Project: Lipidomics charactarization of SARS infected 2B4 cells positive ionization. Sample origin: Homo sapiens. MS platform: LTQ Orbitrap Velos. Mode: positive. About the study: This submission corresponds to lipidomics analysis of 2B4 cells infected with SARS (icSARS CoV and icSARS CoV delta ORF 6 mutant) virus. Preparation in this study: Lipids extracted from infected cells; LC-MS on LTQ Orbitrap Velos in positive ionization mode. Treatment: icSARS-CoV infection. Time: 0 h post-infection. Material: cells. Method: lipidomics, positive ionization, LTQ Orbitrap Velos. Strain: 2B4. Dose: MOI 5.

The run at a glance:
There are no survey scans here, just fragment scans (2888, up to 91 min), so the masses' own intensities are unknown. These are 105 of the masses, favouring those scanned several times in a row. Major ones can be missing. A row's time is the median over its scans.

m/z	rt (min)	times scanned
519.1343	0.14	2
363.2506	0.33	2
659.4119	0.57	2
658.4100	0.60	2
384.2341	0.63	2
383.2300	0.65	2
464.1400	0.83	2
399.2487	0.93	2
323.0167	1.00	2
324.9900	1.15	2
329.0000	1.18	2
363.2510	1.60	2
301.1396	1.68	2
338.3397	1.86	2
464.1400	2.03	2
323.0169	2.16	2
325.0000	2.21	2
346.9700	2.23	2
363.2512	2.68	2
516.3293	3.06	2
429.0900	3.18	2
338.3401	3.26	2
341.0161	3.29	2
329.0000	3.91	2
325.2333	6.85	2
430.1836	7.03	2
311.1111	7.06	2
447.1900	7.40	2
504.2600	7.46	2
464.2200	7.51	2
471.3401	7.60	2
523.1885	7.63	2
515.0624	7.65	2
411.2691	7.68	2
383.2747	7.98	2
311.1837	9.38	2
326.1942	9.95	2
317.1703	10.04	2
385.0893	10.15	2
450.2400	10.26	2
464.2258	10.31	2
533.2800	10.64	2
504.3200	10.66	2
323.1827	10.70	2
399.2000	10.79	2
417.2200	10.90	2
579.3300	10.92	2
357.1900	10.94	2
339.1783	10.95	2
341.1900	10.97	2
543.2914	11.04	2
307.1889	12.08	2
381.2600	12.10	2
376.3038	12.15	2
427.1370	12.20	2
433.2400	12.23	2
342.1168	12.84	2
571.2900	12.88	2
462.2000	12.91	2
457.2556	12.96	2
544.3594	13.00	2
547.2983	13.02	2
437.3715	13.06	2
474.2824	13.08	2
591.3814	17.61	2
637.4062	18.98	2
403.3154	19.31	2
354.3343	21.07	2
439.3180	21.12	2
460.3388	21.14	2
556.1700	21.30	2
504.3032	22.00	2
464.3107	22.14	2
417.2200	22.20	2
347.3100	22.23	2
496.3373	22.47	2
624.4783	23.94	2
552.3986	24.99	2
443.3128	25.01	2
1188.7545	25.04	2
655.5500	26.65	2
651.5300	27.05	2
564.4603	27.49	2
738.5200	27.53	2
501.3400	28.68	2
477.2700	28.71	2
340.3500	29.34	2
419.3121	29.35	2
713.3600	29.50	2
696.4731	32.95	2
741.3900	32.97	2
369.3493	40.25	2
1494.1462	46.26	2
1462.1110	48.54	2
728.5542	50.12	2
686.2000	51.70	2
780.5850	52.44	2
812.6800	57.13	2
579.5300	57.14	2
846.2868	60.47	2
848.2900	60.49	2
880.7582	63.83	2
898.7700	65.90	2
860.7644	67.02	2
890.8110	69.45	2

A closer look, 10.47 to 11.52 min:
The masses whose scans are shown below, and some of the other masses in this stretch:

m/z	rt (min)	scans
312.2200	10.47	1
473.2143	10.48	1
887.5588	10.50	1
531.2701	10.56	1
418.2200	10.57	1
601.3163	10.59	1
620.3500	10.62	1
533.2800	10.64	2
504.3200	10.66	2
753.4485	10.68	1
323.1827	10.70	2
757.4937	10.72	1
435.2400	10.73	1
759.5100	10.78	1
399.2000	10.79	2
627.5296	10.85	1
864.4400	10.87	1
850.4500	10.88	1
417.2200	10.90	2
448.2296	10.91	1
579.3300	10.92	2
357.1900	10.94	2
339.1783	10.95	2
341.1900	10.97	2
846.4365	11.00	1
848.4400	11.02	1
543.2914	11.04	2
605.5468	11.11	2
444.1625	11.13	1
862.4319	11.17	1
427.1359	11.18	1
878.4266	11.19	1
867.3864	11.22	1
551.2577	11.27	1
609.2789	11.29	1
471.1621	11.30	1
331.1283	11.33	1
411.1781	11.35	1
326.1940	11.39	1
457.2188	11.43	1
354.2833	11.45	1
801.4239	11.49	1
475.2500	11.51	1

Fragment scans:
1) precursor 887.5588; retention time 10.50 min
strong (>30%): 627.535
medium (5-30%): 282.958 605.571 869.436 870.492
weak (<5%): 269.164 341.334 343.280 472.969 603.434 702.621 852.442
Tentative composition C47H84O13P+.

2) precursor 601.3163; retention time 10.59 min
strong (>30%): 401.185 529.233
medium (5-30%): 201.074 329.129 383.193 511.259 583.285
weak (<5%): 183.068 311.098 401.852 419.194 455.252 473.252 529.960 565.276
Tentative composition C30H49O12+. This scan alone may not settle the call. Some main peaks are unassigned, so the spectrum may be mixed.

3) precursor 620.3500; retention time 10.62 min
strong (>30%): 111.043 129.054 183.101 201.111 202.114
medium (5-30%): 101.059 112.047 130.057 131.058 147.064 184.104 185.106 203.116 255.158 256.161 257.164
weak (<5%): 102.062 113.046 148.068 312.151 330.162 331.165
Tentatively (AA-BD)3 cyclic, O=C1CCCCC(=O)OCCCCOC(=O)CCCCC(=O)OCCCCOC(=O)CCCCC(=O)OCCCCO1 or a related isomer (C30H48O12, [M+NH4]+). The selected precursor is its M+2 isotope peak. Estimated probability 0.55.

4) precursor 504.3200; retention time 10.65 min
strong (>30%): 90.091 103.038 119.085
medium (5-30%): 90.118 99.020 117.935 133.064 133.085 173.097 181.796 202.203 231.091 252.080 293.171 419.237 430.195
By mass alone: 119.085 C9H11+, 103.038 C4H7O3+, 90.091 C4H12NO+. Candidate ion formulas, none certain: C29H47NO4P+ 0.17. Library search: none.

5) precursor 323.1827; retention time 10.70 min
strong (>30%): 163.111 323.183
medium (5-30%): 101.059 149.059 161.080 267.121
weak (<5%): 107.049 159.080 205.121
Precursor loses C4H8 to 267.121. Tentative composition C18H27O5+. Estimated probability 0.60.
Structure candidates for C18H26O5 [M+H]+, most likely first: CC(C)(C)c1cc(CCC(=O)OCC2(CO)COC2)ccc1O (in silico) (0.14); none of these (0.86)

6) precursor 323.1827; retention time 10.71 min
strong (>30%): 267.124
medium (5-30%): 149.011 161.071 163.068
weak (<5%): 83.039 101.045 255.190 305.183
Tentative composition C18H27O5+. This scan alone may not settle the call.

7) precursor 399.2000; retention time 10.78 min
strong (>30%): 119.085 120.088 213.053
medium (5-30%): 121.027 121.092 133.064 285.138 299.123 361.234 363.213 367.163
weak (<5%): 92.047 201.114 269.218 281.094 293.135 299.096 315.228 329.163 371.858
By mass alone: 119.085 C9H11+. Candidate ion formulas, none certain: C21H27N4O4+ 0.19. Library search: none.

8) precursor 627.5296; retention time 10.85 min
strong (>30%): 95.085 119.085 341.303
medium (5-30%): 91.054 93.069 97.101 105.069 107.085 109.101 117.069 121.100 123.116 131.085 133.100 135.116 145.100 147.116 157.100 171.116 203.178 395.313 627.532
C41H71O4+; most likely C41H72O5 as [M+H-H2O]+. No structure assigned. Estimated probability 0.95. Likely class: Glycerolipids.

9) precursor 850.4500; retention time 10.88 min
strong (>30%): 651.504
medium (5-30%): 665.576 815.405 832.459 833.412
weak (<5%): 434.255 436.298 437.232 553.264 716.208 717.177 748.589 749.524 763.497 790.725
Tentative composition C42H69NNaO15+. This scan alone may not settle the call.

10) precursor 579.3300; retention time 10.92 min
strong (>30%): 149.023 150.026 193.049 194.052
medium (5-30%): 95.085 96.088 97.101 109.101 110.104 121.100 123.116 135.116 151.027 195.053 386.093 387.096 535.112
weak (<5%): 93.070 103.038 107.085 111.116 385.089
By mass alone: 135.116 C10H15+, 121.100 C9H13+, 109.101 C8H13+, 97.101 C7H13+, 95.085 C7H11+. No formula scored well. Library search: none.

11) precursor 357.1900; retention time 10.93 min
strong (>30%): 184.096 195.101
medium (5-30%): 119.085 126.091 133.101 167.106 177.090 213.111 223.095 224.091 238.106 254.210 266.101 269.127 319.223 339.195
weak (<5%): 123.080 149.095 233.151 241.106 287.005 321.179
By mass alone: 133.101 C10H13+, 126.091 C7H12NO+, 119.085 C9H11+. No formula scored well. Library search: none.

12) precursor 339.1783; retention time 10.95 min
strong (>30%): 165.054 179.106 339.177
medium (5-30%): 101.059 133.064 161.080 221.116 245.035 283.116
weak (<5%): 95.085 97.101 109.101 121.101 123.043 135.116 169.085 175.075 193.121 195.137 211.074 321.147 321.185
Precursor loses C4H8 to 283.116. Tentative composition C18H27O6+. This spectrum alone may not be enough to confirm it. Estimated probability 0.55.
Structure candidates for C18H26O6 [M+H]+, most likely first: bis(3-hydroxy-2,2-dimethylpropyl) benzene-1,4-dicarboxylate, CC(C)(CO)COC(=O)c1ccc(C(=O)OCC(C)(C)CO)cc1 (0.13); bis(5-hydroxypentyl) benzene-1,4-dicarboxylate, O=C(OCCCCCO)c1ccc(C(=O)OCCCCCO)cc1 (0.09); none of these (0.78)

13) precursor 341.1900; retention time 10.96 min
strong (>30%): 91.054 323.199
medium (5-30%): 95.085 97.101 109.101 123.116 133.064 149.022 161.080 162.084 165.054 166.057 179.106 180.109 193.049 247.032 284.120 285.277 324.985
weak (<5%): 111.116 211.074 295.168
By mass alone: 161.080 C7H13O4+, 109.101 C8H13+, 97.101 C7H13+, 95.085 C7H11+, 91.054 C7H7+. Often a marker: 91.054 (benzyl or tropylium); isomers are possible. No formula scored well. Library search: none.

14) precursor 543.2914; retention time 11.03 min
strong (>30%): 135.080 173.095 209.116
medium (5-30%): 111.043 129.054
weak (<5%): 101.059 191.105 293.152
Tentative composition C31H43O8+. Estimated probability 0.70.

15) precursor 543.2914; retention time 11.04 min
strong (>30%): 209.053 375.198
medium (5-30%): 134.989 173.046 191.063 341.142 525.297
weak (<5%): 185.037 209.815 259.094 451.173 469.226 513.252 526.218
Tentative composition C31H43O8+. This scan alone may not settle the call. Some main peaks are unassigned, so the spectrum may be mixed.

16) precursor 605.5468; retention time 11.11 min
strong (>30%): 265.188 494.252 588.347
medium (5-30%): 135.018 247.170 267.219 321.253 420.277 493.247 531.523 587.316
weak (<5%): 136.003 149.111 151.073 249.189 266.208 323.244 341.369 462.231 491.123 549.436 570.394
Composition C39H73O4+; not identified further. This scan alone may not settle the call. Some main peaks are unassigned, so the spectrum may be mixed.

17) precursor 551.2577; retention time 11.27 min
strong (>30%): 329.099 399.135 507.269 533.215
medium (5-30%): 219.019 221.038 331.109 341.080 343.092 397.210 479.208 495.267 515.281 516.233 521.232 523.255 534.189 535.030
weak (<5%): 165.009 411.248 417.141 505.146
Precursor loses CO2 to 507.269. Tentative composition C30H40NaO8+.

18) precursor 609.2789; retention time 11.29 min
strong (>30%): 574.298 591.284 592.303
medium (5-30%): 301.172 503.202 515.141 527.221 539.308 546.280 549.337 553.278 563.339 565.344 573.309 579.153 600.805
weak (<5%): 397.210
Tentative composition C36H42NaO7+. Another ion of the same compound would help confirm this.

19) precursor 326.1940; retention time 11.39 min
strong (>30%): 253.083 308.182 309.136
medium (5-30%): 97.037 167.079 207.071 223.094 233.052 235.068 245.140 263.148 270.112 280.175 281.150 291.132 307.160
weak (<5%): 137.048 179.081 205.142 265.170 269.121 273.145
Tentative composition C17H28NO5+. Some main peaks are unassigned, so the spectrum may be mixed.

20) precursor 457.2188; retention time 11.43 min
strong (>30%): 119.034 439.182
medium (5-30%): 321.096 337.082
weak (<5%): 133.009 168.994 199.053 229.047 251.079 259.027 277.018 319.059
Tentative composition C26H33O7+. Another ion of the same compound would help confirm this. Estimated probability 0.53.

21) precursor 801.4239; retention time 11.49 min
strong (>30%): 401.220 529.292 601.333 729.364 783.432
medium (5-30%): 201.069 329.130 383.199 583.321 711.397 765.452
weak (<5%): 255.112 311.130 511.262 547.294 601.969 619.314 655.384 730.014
Tentative composition C40H65O16+. This scan alone may not settle the call.

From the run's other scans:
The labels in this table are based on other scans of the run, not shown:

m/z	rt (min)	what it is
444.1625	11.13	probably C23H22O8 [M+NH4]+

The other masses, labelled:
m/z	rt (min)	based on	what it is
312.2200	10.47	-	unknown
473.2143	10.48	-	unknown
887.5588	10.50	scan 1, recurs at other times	tentatively C47H84O13P+ (perhaps background, or a peak's tail)
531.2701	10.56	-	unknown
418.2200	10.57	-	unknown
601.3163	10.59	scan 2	tentatively C30H49O12+ (the spectrum may be mixed)
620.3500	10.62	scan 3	perhaps an isotope peak of C30H52NO12+
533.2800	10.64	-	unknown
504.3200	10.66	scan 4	unknown
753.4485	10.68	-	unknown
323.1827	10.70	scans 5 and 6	tentatively C18H27O5+
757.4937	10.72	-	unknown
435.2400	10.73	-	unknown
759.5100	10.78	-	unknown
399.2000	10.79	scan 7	unknown
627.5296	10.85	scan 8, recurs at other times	probably C41H72O5 [M+H-H2O]+ (perhaps background, or a peak's tail)
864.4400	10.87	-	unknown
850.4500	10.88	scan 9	tentatively C42H69NNaO15+
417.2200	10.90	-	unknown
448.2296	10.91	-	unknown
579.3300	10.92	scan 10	unknown
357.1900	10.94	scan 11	unknown
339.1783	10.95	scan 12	tentatively C18H27O6+
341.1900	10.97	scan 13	unknown
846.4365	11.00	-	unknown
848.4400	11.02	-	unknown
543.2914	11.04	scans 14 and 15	tentatively C31H43O8+
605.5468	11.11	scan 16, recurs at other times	probably C39H73O4+ (the spectrum may be mixed) (perhaps background, or a peak's tail)
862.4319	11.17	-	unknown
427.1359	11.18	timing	probably [M+H]+ of the molecule that gives 444.1625 (C23H22O8)
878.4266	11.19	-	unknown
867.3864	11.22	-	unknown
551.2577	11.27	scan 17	tentatively C30H40NaO8+
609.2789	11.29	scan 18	tentatively C36H42NaO7+
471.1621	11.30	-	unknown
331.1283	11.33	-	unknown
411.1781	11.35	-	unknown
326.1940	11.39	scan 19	tentatively C17H28NO5+ (the spectrum may be mixed)
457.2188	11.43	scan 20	tentatively C26H33O7+
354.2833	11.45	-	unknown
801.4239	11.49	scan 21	tentatively C40H65O16+
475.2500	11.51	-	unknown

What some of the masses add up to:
- At 11.13 min, 2 masses probably come from one molecule, C23H22O8: 444.1625 [M+NH4]+ and 427.1359 [M+H]+.